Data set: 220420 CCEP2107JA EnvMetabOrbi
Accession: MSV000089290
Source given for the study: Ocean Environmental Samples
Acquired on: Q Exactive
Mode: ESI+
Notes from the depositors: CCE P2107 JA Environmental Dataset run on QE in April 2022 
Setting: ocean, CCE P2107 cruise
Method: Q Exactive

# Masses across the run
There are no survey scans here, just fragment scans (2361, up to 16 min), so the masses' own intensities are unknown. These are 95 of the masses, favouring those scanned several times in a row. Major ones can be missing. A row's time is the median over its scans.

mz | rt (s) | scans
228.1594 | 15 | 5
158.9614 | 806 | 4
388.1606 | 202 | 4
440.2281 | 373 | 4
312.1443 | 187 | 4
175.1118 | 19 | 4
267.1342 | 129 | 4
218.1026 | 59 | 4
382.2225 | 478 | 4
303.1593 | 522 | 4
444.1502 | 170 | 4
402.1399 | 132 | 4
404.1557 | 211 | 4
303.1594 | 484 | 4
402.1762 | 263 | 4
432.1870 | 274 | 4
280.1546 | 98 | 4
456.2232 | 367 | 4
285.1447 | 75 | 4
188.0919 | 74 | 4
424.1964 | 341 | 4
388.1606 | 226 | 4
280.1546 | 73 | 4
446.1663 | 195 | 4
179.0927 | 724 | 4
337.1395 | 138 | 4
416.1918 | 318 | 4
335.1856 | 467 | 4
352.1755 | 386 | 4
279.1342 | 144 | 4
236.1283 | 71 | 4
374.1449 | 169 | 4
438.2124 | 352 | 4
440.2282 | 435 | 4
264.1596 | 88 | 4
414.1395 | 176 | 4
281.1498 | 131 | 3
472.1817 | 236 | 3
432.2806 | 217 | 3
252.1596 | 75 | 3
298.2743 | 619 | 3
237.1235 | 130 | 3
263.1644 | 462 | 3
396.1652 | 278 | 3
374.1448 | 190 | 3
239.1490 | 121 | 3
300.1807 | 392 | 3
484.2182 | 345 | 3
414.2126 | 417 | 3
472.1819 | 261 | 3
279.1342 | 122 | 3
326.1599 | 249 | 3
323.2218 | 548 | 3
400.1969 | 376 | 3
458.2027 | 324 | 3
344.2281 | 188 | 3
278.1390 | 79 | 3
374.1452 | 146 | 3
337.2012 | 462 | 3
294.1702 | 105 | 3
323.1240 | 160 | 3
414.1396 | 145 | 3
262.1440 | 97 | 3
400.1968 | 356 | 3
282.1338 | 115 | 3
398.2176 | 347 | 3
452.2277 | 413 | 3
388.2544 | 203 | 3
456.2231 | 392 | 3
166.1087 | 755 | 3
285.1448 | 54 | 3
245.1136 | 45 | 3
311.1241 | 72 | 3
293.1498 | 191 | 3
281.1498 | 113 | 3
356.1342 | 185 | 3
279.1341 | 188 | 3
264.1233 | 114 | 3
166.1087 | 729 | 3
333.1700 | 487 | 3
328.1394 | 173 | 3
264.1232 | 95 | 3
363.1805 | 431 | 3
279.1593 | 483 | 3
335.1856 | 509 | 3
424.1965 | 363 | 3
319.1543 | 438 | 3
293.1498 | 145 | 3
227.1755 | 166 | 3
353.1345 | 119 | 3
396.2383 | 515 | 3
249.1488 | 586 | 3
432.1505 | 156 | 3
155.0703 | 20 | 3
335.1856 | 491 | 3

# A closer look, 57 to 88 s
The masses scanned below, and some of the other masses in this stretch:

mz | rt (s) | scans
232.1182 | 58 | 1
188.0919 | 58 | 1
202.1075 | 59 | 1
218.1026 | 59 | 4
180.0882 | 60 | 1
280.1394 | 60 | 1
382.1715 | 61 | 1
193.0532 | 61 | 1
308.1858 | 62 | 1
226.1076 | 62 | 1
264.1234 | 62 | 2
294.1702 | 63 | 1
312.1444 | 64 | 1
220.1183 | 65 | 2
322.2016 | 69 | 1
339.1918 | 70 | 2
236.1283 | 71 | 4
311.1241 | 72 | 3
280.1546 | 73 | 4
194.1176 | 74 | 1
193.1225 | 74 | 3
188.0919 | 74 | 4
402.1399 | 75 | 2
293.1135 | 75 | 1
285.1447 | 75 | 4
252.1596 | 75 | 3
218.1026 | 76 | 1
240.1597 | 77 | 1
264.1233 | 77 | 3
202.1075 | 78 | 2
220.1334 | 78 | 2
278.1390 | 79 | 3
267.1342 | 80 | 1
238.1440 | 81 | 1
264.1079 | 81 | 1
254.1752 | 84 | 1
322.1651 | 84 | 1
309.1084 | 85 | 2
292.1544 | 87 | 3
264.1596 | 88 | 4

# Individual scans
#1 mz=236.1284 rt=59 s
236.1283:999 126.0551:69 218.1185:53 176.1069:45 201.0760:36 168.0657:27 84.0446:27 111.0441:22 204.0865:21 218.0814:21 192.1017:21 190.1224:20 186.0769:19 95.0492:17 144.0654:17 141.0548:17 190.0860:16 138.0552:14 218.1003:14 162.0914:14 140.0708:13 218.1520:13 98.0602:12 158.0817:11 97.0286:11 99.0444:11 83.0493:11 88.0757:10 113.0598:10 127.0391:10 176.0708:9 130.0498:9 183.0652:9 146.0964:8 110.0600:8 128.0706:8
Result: Composition C13H18NO3+; not identified further. Confidence 0.99.
Assigned peaks: m/z 236.1283 C13H18NO3+ precursor | m/z 218.1185 C13H16NO2+ | m/z 192.1017 C11H14NO2+ | m/z 190.1224 C12H16NO+ | m/z 190.0860 C11H12NO2+ | m/z 176.1069 C11H14NO+ | m/z 176.0708 C10H10NO2+ | m/z 168.0657 C8H10NO3+ | m/z 162.0914 C10H12NO+ | m/z 158.0817 C7H12NO3+ | m/z 146.0964 C10H12N+ | m/z 144.0654 C6H10NO3+ | m/z 141.0548 C7H9O3+ | m/z 140.0708 C7H10NO2+ | m/z 138.0552 C7H8NO2+ | m/z 130.0498 C5H8NO3+ | m/z 128.0706 C6H10NO2+ | m/z 127.0391 C6H7O3+ | m/z 126.0551 C6H8NO2+ | m/z 113.0598 C6H9O2+ | m/z 111.0441 C6H7O2+ | m/z 110.0600 C6H8NO+ | m/z 99.0444 C5H7O2+ | m/z 98.0602 C5H8NO+ | m/z 97.0286 C5H5O2+ | m/z 95.0492 C6H7O+ | m/z 88.0757 C4H10NO+ | m/z 84.0446 C4H6NO+ | m/z 83.0493 C5H7O+

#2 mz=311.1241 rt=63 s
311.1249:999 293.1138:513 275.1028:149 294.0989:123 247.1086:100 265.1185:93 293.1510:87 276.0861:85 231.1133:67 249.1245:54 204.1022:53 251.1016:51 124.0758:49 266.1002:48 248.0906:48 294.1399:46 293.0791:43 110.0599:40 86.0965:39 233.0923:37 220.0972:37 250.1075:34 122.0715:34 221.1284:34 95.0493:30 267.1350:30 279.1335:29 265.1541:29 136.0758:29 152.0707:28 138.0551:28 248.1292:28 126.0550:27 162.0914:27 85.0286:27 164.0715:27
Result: C14H19N2O6+; most likely C14H18N2O6 as [M+H]+. No structure assigned. Confidence 0.88.
Assigned peaks: m/z 311.1249 C14H19N2O6+ precursor | m/z 293.1138 C14H17N2O5+ | m/z 276.0861 C14H14NO5+ | m/z 275.1028 C14H15N2O4+ | m/z 267.1350 C13H19N2O4+ | m/z 265.1185 C13H17N2O4+ | m/z 250.1075 C13H16NO4+ | m/z 249.1245 C13H17N2O3+ | m/z 247.1086 C13H15N2O3+ | m/z 233.0923 C12H13N2O3+ | m/z 231.1133 C13H15N2O2+ | m/z 221.1284 C12H17N2O2+ | m/z 220.0972 C12H14NO3+ | m/z 204.1022 C12H14NO2+ | m/z 164.0715 C9H10NO2+ | m/z 162.0914 C10H12NO+ | m/z 152.0707 C8H10NO2+ | m/z 138.0551 C7H8NO2+ | m/z 136.0758 C8H10NO+ | m/z 126.0550 C6H8NO2+ | m/z 124.0758 C7H10NO+ | m/z 110.0599 C6H8NO+ | m/z 95.0493 C6H7O+ | m/z 86.0965 C5H12N+ | m/z 85.0286 C4H5O2+

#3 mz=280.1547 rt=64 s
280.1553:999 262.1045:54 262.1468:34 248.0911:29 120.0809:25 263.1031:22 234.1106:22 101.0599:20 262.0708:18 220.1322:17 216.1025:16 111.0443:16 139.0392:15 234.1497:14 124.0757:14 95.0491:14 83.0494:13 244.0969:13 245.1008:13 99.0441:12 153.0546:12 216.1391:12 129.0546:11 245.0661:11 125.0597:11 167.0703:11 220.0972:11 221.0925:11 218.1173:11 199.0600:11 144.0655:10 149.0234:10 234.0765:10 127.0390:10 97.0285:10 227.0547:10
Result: Ion formula probably C15H22NO4+. Confidence 0.80.
Assigned peaks: m/z 280.1553 C15H22NO4+ precursor | m/z 234.1497 C14H20NO2+ | m/z 220.0972 C12H14NO3+ | m/z 218.1173 C13H16NO2+ | m/z 216.1391 C14H18NO+ | m/z 216.1025 C13H14NO2+ | m/z 167.0703 C9H11O3+ | m/z 153.0546 C8H9O3+ | m/z 149.0234 C8H5O3+ | m/z 144.0655 C6H10NO3+ | m/z 139.0392 C7H7O3+ | m/z 129.0546 C6H9O3+ | m/z 127.0390 C6H7O3+ | m/z 125.0597 C7H9O2+ | m/z 124.0757 C7H10NO+ | m/z 120.0809 C8H10N+ | m/z 111.0443 C6H7O2+ | m/z 101.0599 C5H9O2+ | m/z 99.0441 C5H7O2+ | m/z 97.0285 C5H5O2+ | m/z 95.0491 C6H7O+ | m/z 83.0494 C5H7O+

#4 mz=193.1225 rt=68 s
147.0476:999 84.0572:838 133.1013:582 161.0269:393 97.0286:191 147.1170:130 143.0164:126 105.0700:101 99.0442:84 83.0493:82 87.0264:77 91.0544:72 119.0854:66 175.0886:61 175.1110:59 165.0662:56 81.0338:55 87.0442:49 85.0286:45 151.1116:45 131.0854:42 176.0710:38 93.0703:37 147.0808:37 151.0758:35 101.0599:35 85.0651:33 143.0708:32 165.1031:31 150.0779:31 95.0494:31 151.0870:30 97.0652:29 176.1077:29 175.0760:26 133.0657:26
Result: Composition C12H17O2+; not identified further. Confidence 1.00.
Assigned peaks: m/z 175.1110 C12H15O+ | m/z 151.1116 C10H15O+ | m/z 147.1170 C11H15+ | m/z 131.0854 C10H11+ | m/z 119.0854 C9H11+ | m/z 105.0700 C8H9+ | m/z 99.0442 C5H7O2+ | m/z 97.0286 C5H5O2+ | m/z 91.0544 C7H7+ | m/z 87.0442 C4H7O2+ | m/z 85.0286 C4H5O2+ | m/z 83.0493 C5H7O+ | m/z 81.0338 C5H5O+

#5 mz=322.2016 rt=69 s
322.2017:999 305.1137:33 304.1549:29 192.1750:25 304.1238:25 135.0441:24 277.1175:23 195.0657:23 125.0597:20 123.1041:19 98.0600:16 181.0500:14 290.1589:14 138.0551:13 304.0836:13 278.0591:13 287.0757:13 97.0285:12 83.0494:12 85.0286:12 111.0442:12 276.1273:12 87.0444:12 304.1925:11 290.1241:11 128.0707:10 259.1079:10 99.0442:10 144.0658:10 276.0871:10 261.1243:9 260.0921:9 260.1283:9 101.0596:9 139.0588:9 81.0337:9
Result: Ion formula probably C18H28NO4+. Confidence 0.59.
Assigned peaks: m/z 322.2017 C18H28NO4+ precursor | m/z 260.1283 C15H18NO3+ | m/z 195.0657 C10H11O4+ | m/z 192.1750 C13H22N+ | m/z 181.0500 C9H9O4+ | m/z 144.0658 C6H10NO3+ | m/z 138.0551 C7H8NO2+ | m/z 135.0441 C8H7O2+ | m/z 128.0707 C6H10NO2+ | m/z 125.0597 C7H9O2+ | m/z 111.0442 C6H7O2+ | m/z 101.0596 C5H9O2+ | m/z 99.0442 C5H7O2+ | m/z 98.0600 C5H8NO+ | m/z 97.0285 C5H5O2+ | m/z 87.0444 C4H7O2+ | m/z 85.0286 C4H5O2+ | m/z 83.0494 C5H7O+ | m/z 81.0337 C5H5O+

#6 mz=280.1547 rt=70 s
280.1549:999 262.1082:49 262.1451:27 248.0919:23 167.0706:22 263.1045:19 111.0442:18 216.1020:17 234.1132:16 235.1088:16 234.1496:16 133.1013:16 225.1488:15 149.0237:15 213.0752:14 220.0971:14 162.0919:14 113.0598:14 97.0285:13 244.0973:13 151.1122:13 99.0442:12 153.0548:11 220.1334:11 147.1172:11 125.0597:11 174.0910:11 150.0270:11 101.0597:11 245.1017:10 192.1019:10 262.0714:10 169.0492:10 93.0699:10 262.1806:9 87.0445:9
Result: Ion formula probably C15H22NO4+. Confidence 0.90.
Assigned peaks: m/z 280.1549 C15H22NO4+ precursor | m/z 234.1496 C14H20NO2+ | m/z 234.1132 C13H16NO3+ | m/z 225.1488 C13H21O3+ | m/z 220.1334 C13H18NO2+ | m/z 220.0971 C12H14NO3+ | m/z 216.1020 C13H14NO2+ | m/z 192.1019 C11H14NO2+ | m/z 174.0910 C11H12NO+ | m/z 169.0492 C8H9O4+ | m/z 167.0706 C9H11O3+ | m/z 162.0919 C10H12NO+ | m/z 153.0548 C8H9O3+ | m/z 151.1122 C10H15O+ | m/z 149.0237 C8H5O3+ | m/z 147.1172 C11H15+ | m/z 125.0597 C7H9O2+ | m/z 113.0598 C6H9O2+ | m/z 111.0442 C6H7O2+ | m/z 101.0597 C5H9O2+ | m/z 99.0442 C5H7O2+ | m/z 97.0285 C5H5O2+ | m/z 93.0699 C7H9+ | m/z 87.0445 C4H7O2+

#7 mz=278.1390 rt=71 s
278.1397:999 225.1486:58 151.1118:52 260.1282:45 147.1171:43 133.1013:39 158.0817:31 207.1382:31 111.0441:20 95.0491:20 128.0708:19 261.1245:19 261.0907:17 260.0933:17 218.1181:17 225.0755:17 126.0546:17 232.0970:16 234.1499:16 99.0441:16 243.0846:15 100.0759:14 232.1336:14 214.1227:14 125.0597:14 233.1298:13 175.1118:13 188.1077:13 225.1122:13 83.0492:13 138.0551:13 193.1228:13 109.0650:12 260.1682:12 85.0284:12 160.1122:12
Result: Composition C15H20NO4+; not identified further. Confidence 1.00.
Assigned peaks: m/z 278.1397 C15H20NO4+ precursor | m/z 260.1282 C15H18NO3+ | m/z 234.1499 C14H20NO2+ | m/z 232.1336 C14H18NO2+ | m/z 232.0970 C13H14NO3+ | m/z 225.1122 C12H17O4+ | m/z 218.1181 C13H16NO2+ | m/z 214.1227 C14H16NO+ | m/z 207.1382 C13H19O2+ | m/z 193.1228 C12H17O2+ | m/z 188.1077 C12H14NO+ | m/z 175.1118 C12H15O+ | m/z 160.1122 C11H14N+ | m/z 158.0817 C7H12NO3+ | m/z 151.1118 C10H15O+ | m/z 147.1171 C11H15+ | m/z 138.0551 C7H8NO2+ | m/z 128.0708 C6H10NO2+ | m/z 126.0546 C6H8NO2+ | m/z 125.0597 C7H9O2+ | m/z 111.0441 C6H7O2+ | m/z 109.0650 C7H9O+ | m/z 100.0759 C5H10NO+ | m/z 99.0441 C5H7O2+ | m/z 95.0491 C6H7O+ | m/z 85.0284 C4H5O2+ | m/z 83.0492 C5H7O+

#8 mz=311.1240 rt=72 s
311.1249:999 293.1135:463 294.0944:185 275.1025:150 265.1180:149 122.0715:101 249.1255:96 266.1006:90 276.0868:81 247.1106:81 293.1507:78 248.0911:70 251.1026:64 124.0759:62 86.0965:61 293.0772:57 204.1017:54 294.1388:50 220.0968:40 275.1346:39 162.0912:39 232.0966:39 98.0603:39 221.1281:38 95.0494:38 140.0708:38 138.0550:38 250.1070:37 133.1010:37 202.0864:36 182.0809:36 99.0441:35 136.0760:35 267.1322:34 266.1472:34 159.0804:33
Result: C14H19N2O6+; most likely C14H18N2O6 as [M+H]+. No structure assigned. Confidence 0.86.
Assigned peaks: m/z 311.1249 C14H19N2O6+ precursor | m/z 293.1135 C14H17N2O5+ | m/z 276.0868 C14H14NO5+ | m/z 275.1025 C14H15N2O4+ | m/z 265.1180 C13H17N2O4+ | m/z 251.1026 C12H15N2O4+ | m/z 250.1070 C13H16NO4+ | m/z 248.0911 C13H14NO4+ | m/z 232.0966 C13H14NO3+ | m/z 221.1281 C12H17N2O2+ | m/z 220.0968 C12H14NO3+ | m/z 204.1017 C12H14NO2+ | m/z 202.0864 C12H12NO2+ | m/z 182.0809 C9H12NO3+ | m/z 162.0912 C10H12NO+ | m/z 159.0804 C11H11O+ | m/z 140.0708 C7H10NO2+ | m/z 138.0550 C7H8NO2+ | m/z 136.0760 C8H10NO+ | m/z 124.0759 C7H10NO+ | m/z 99.0441 C5H7O2+ | m/z 98.0603 C5H8NO+ | m/z 95.0494 C6H7O+ | m/z 86.0965 C5H12N+

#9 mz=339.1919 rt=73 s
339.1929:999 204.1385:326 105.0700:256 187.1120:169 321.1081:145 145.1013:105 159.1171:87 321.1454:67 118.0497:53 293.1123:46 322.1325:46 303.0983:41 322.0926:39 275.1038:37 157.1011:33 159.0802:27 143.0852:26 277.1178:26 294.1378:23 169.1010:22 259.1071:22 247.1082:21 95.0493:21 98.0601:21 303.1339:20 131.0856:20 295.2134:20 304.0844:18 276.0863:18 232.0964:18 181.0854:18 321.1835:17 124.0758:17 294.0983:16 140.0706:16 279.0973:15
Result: Tentative formulas, best first: C17H27N2O5+, score 0.88. If right, neutral C17H26N2O5, [M+H]+. Under C17H27N2O5+: fragments: 277.1178 C14H17N2O4+, 259.1071 C14H15N2O3+, 204.1385 C13H18NO+, 187.1120 C13H15O+, 181.0854 C10H13O3+, 169.1010 C13H13+, 159.1171 C12H15+, 159.0802 C11H11O+, 157.1011 C12H13+, 143.0852 C11H11+, 140.0706 C7H10NO2+, 131.0856 C10H11+, 124.0758 C7H10NO+, 118.0497 C4H8NO3+, 105.0700 C8H9+, 98.0601 C5H8NO+, 95.0493 C6H7O+.

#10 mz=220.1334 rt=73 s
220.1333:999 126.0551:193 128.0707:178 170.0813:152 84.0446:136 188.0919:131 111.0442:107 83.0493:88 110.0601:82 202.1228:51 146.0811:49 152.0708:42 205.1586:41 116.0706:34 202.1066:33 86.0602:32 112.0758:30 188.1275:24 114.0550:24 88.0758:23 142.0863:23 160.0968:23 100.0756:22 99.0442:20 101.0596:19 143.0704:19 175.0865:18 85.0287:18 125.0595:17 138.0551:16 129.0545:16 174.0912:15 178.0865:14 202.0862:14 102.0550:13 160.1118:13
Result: C13H18NO2+; most likely C13H17NO2 as [M+H]+. No structure assigned. Confidence 0.79.
Assigned peaks: m/z 220.1333 C13H18NO2+ precursor | m/z 202.1228 C13H16NO+ | m/z 178.0865 C10H12NO2+ | m/z 174.0912 C11H12NO+ | m/z 160.1118 C11H14N+ | m/z 152.0708 C8H10NO2+ | m/z 142.0863 C7H12NO2+ | m/z 138.0551 C7H8NO2+ | m/z 128.0707 C6H10NO2+ | m/z 126.0551 C6H8NO2+ | m/z 125.0595 C7H9O2+ | m/z 116.0706 C5H10NO2+ | m/z 114.0550 C5H8NO2+ | m/z 112.0758 C6H10NO+ | m/z 111.0442 C6H7O2+ | m/z 110.0601 C6H8NO+ | m/z 102.0550 C4H8NO2+ | m/z 101.0596 C5H9O2+ | m/z 100.0756 C5H10NO+ | m/z 99.0442 C5H7O2+ | m/z 88.0758 C4H10NO+ | m/z 86.0602 C4H8NO+ | m/z 85.0287 C4H5O2+ | m/z 84.0446 C4H6NO+ | m/z 83.0493 C5H7O+

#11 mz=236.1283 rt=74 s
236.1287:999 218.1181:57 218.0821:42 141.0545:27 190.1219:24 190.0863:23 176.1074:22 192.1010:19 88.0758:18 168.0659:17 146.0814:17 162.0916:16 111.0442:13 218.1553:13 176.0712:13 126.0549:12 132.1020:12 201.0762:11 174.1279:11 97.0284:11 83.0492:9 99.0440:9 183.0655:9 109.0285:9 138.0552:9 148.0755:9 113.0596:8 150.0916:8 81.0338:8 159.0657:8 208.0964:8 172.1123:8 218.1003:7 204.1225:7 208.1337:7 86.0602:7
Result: C13H18NO3+; most likely C13H17NO3 as [M+H]+. No structure assigned. Confidence 0.71.
Assigned peaks: m/z 236.1287 C13H18NO3+ precursor | m/z 218.1181 C13H16NO2+ | m/z 208.1337 C12H18NO2+ | m/z 208.0964 C11H14NO3+ | m/z 190.1219 C12H16NO+ | m/z 190.0863 C11H12NO2+ | m/z 176.1074 C11H14NO+ | m/z 176.0712 C10H10NO2+ | m/z 174.1279 C12H16N+ | m/z 172.1123 C12H14N+ | m/z 168.0659 C8H10NO3+ | m/z 162.0916 C10H12NO+ | m/z 150.0916 C9H12NO+ | m/z 148.0755 C9H10NO+ | m/z 146.0814 C6H12NO3+ | m/z 141.0545 C7H9O3+ | m/z 138.0552 C7H8NO2+ | m/z 132.1020 C6H14NO2+ | m/z 126.0549 C6H8NO2+ | m/z 113.0596 C6H9O2+ | m/z 111.0442 C6H7O2+ | m/z 109.0285 C6H5O2+ | m/z 99.0440 C5H7O2+ | m/z 97.0284 C5H5O2+ | m/z 88.0758 C4H10NO+ | m/z 86.0602 C4H8NO+ | m/z 83.0492 C5H7O+ | m/z 81.0338 C5H5O+

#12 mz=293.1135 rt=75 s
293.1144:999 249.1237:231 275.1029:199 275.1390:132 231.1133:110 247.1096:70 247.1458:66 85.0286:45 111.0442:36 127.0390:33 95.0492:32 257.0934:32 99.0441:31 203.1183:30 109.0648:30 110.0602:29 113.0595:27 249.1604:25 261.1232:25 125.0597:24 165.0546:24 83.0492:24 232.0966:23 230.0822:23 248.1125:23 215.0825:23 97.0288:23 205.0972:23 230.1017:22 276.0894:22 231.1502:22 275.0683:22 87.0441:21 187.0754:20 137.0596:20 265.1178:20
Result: This mass peaks at the same time as that of scan 2, and the two masses fit one molecule, C14H18N2O6, as [M+H]+ there and [M+H-H2O]+ here. So this ion is probably C14H17N2O5+.
Assigned peaks: m/z 293.1144 C14H17N2O5+ precursor | m/z 275.1029 C14H15N2O4+ | m/z 265.1178 C13H17N2O4+ | m/z 249.1237 C13H17N2O3+ | m/z 232.0966 C13H14NO3+ | m/z 231.1133 C13H15N2O2+ | m/z 230.0822 C13H12NO3+ | m/z 215.0825 C12H11N2O2+ | m/z 205.0972 C11H13N2O2+ | m/z 203.1183 C12H15N2O+ | m/z 187.0754 C12H11O2+ | m/z 165.0546 C9H9O3+ | m/z 137.0596 C8H9O2+ | m/z 127.0390 C6H7O3+ | m/z 125.0597 C7H9O2+ | m/z 113.0595 C6H9O2+ | m/z 111.0442 C6H7O2+ | m/z 110.0602 C6H8NO+ | m/z 109.0648 C7H9O+ | m/z 99.0441 C5H7O2+ | m/z 97.0288 C5H5O2+ | m/z 95.0492 C6H7O+ | m/z 87.0441 C4H7O2+ | m/z 85.0286 C4H5O2+ | m/z 83.0492 C5H7O+

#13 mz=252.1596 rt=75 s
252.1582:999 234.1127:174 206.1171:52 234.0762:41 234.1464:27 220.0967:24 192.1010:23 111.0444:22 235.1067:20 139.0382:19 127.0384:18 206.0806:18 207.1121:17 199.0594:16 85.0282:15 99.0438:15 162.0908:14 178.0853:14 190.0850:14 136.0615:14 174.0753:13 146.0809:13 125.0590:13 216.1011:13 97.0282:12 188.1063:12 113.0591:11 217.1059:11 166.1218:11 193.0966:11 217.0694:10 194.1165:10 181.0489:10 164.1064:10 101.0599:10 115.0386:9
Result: Ion formula probably C14H22NO3+.

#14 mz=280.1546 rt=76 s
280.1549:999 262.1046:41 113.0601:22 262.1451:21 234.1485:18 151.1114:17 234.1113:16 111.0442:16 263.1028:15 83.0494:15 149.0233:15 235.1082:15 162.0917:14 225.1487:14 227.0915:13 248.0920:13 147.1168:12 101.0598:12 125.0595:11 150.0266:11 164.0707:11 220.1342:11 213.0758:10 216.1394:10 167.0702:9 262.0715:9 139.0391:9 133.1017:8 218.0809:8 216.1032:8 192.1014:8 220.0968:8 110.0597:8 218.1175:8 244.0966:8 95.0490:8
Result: Ion formula probably C15H22NO4+. Confidence 0.90.
Assigned peaks: m/z 280.1549 C15H22NO4+ precursor | m/z 234.1485 C14H20NO2+ | m/z 225.1487 C13H21O3+ | m/z 220.1342 C13H18NO2+ | m/z 220.0968 C12H14NO3+ | m/z 218.1175 C13H16NO2+ | m/z 218.0809 C12H12NO3+ | m/z 216.1394 C14H18NO+ | m/z 192.1014 C11H14NO2+ | m/z 167.0702 C9H11O3+ | m/z 164.0707 C9H10NO2+ | m/z 162.0917 C10H12NO+ | m/z 151.1114 C10H15O+ | m/z 149.0233 C8H5O3+ | m/z 147.1168 C11H15+ | m/z 139.0391 C7H7O3+ | m/z 125.0595 C7H9O2+ | m/z 113.0601 C6H9O2+ | m/z 111.0442 C6H7O2+ | m/z 110.0597 C6H8NO+ | m/z 101.0598 C5H9O2+ | m/z 95.0490 C6H7O+ | m/z 83.0494 C5H7O+

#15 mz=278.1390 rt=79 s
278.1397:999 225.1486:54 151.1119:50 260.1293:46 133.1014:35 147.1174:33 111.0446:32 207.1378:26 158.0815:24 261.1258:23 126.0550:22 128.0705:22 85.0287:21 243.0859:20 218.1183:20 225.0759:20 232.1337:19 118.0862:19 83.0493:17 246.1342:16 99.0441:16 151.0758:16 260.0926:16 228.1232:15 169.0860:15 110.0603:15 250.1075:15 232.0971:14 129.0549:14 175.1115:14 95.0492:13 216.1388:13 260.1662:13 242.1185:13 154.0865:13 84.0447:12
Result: Composition C15H20NO4+; not identified further. Confidence 1.00.
Assigned peaks: m/z 278.1397 C15H20NO4+ precursor | m/z 260.1293 C15H18NO3+ | m/z 250.1075 C13H16NO4+ | m/z 242.1185 C15H16NO2+ | m/z 232.1337 C14H18NO2+ | m/z 232.0971 C13H14NO3+ | m/z 228.1232 C11H18NO4+ | m/z 218.1183 C13H16NO2+ | m/z 216.1388 C14H18NO+ | m/z 207.1378 C13H19O2+ | m/z 175.1115 C12H15O+ | m/z 169.0860 C9H13O3+ | m/z 158.0815 C7H12NO3+ | m/z 154.0865 C8H12NO2+ | m/z 151.1119 C10H15O+ | m/z 151.0758 C9H11O2+ | m/z 147.1174 C11H15+ | m/z 129.0549 C6H9O3+ | m/z 128.0705 C6H10NO2+ | m/z 126.0550 C6H8NO2+ | m/z 118.0862 C5H12NO2+ | m/z 111.0446 C6H7O2+ | m/z 110.0603 C6H8NO+ | m/z 99.0441 C5H7O2+ | m/z 95.0492 C6H7O+ | m/z 85.0287 C4H5O2+ | m/z 84.0447 C4H6NO+ | m/z 83.0493 C5H7O+

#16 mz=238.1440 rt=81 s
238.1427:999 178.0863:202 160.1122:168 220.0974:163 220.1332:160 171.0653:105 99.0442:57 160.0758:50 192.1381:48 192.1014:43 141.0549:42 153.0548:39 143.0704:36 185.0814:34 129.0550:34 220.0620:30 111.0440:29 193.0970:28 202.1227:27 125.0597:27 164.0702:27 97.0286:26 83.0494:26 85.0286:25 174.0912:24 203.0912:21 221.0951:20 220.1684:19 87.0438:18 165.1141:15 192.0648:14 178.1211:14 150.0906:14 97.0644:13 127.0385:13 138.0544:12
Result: C13H20NO3+; most likely C13H19NO3 as [M+H]+. No structure assigned. Confidence 0.97.
Assigned peaks: m/z 238.1427 C13H20NO3+ precursor | m/z 220.1332 C13H18NO2+ | m/z 202.1227 C13H16NO+ | m/z 192.1381 C12H18NO+ | m/z 192.1014 C11H14NO2+ | m/z 178.0863 C10H12NO2+ | m/z 174.0912 C11H12NO+ | m/z 164.0702 C9H10NO2+ | m/z 160.1122 C11H14N+ | m/z 160.0758 C10H10NO+ | m/z 153.0548 C8H9O3+ | m/z 150.0906 C9H12NO+ | m/z 143.0704 C7H11O3+ | m/z 141.0549 C7H9O3+ | m/z 138.0544 C7H8NO2+ | m/z 129.0550 C6H9O3+ | m/z 127.0385 C6H7O3+ | m/z 125.0597 C7H9O2+ | m/z 111.0440 C6H7O2+ | m/z 99.0442 C5H7O2+ | m/z 97.0644 C6H9O+ | m/z 97.0286 C5H5O2+ | m/z 87.0438 C4H7O2+ | m/z 85.0286 C4H5O2+ | m/z 83.0494 C5H7O+

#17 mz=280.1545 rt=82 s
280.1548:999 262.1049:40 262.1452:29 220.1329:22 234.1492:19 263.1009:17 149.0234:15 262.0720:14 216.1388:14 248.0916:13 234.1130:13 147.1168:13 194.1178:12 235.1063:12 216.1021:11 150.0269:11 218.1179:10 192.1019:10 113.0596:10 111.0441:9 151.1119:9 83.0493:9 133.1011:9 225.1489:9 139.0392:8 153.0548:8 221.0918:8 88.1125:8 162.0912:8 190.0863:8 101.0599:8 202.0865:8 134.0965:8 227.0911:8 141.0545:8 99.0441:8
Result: Ion formula probably C15H22NO4+. Confidence 0.85.
Assigned peaks: m/z 280.1548 C15H22NO4+ precursor | m/z 234.1492 C14H20NO2+ | m/z 234.1130 C13H16NO3+ | m/z 225.1489 C13H21O3+ | m/z 220.1329 C13H18NO2+ | m/z 218.1179 C13H16NO2+ | m/z 216.1388 C14H18NO+ | m/z 216.1021 C13H14NO2+ | m/z 202.0865 C12H12NO2+ | m/z 194.1178 C11H16NO2+ | m/z 192.1019 C11H14NO2+ | m/z 190.0863 C11H12NO2+ | m/z 162.0912 C10H12NO+ | m/z 153.0548 C8H9O3+ | m/z 151.1119 C10H15O+ | m/z 149.0234 C8H5O3+ | m/z 147.1168 C11H15+ | m/z 141.0545 C7H9O3+ | m/z 139.0392 C7H7O3+ | m/z 134.0965 C9H12N+ | m/z 113.0596 C6H9O2+ | m/z 111.0441 C6H7O2+ | m/z 101.0599 C5H9O2+ | m/z 99.0441 C5H7O2+ | m/z 88.1125 C5H14N+ | m/z 83.0493 C5H7O+

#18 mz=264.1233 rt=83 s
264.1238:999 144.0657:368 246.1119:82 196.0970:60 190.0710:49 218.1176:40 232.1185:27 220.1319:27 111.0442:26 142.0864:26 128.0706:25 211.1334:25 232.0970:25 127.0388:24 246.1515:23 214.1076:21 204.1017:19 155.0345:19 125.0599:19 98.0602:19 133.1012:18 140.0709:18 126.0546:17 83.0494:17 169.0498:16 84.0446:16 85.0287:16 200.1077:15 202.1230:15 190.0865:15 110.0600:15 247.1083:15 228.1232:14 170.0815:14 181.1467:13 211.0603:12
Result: Composition C14H18NO4+; not identified further. Confidence 1.00.
Assigned peaks: m/z 264.1238 C14H18NO4+ precursor | m/z 246.1119 C14H16NO3+ | m/z 232.0970 C13H14NO3+ | m/z 218.1176 C13H16NO2+ | m/z 214.1076 C10H16NO4+ | m/z 204.1017 C12H14NO2+ | m/z 202.1230 C13H16NO+ | m/z 200.1077 C13H14NO+ | m/z 196.0970 C10H14NO3+ | m/z 190.0865 C11H12NO2+ | m/z 169.0498 C8H9O4+ | m/z 155.0345 C7H7O4+ | m/z 144.0657 C6H10NO3+ | m/z 142.0864 C7H12NO2+ | m/z 140.0709 C7H10NO2+ | m/z 128.0706 C6H10NO2+ | m/z 127.0388 C6H7O3+ | m/z 126.0546 C6H8NO2+ | m/z 125.0599 C7H9O2+ | m/z 111.0442 C6H7O2+ | m/z 98.0602 C5H8NO+ | m/z 85.0287 C4H5O2+ | m/z 84.0446 C4H6NO+ | m/z 83.0494 C5H7O+

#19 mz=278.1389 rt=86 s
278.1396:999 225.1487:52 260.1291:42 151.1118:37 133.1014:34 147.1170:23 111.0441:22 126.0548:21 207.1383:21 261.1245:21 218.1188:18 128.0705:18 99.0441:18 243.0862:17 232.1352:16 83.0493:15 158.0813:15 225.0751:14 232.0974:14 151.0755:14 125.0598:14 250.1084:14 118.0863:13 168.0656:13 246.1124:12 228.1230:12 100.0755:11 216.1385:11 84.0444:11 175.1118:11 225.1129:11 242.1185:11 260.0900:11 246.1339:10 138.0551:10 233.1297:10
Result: Composition C15H20NO4+; not identified further. Confidence 1.00.
Assigned peaks: m/z 278.1396 C15H20NO4+ precursor | m/z 260.1291 C15H18NO3+ | m/z 250.1084 C13H16NO4+ | m/z 246.1124 C14H16NO3+ | m/z 242.1185 C15H16NO2+ | m/z 232.0974 C13H14NO3+ | m/z 228.1230 C11H18NO4+ | m/z 225.1129 C12H17O4+ | m/z 218.1188 C13H16NO2+ | m/z 216.1385 C14H18NO+ | m/z 207.1383 C13H19O2+ | m/z 175.1118 C12H15O+ | m/z 168.0656 C8H10NO3+ | m/z 158.0813 C7H12NO3+ | m/z 151.1118 C10H15O+ | m/z 151.0755 C9H11O2+ | m/z 147.1170 C11H15+ | m/z 138.0551 C7H8NO2+ | m/z 128.0705 C6H10NO2+ | m/z 126.0548 C6H8NO2+ | m/z 125.0598 C7H9O2+ | m/z 118.0863 C5H12NO2+ | m/z 111.0441 C6H7O2+ | m/z 100.0755 C5H10NO+ | m/z 99.0441 C5H7O2+ | m/z 84.0444 C4H6NO+ | m/z 83.0493 C5H7O+

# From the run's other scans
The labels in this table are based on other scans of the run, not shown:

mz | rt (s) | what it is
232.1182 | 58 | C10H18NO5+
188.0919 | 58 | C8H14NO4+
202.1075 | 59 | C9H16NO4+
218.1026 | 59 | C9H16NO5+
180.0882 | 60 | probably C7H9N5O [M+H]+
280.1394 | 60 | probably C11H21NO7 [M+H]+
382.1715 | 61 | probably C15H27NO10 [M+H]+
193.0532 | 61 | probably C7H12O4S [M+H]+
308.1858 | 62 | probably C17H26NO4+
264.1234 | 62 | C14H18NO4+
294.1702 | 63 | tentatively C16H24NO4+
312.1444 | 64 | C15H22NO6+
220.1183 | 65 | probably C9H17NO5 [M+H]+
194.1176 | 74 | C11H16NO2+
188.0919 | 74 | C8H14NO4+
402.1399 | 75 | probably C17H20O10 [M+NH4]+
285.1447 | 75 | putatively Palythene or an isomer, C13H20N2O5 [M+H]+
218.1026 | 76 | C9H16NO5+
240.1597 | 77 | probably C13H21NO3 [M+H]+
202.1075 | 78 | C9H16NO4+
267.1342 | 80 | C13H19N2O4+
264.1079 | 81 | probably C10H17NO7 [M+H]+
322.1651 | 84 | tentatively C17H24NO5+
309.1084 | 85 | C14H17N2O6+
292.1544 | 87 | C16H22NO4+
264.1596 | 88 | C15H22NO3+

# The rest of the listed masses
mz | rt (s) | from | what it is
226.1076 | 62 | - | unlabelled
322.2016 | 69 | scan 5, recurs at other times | tentatively C18H28NO4+ (perhaps background, or a peak's tail)
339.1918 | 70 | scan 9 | unlabelled
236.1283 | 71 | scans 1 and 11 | probably C13H17NO3 [M+H]+
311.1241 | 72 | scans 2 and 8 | probably C14H18N2O6 [M+H]+
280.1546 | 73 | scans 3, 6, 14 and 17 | tentatively C15H22NO4+
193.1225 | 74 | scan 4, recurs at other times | C12H17O2+ (perhaps background, or a peak's tail)
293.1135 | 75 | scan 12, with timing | probably [M+H-H2O]+ of the molecule that gives 311.1241 (C14H18N2O6)
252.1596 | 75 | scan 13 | tentatively C14H22NO3+
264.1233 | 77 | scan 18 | C14H18NO4+
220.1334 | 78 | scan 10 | probably C13H17NO2 [M+H]+
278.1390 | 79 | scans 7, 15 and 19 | C15H20NO4+
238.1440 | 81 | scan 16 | probably C13H19NO3 [M+H]+
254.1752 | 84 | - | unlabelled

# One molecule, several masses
- At 72 s, 2 masses probably come from one molecule, C14H18N2O6: 311.1241 [M+H]+ and 293.1135 [M+H-H2O]+.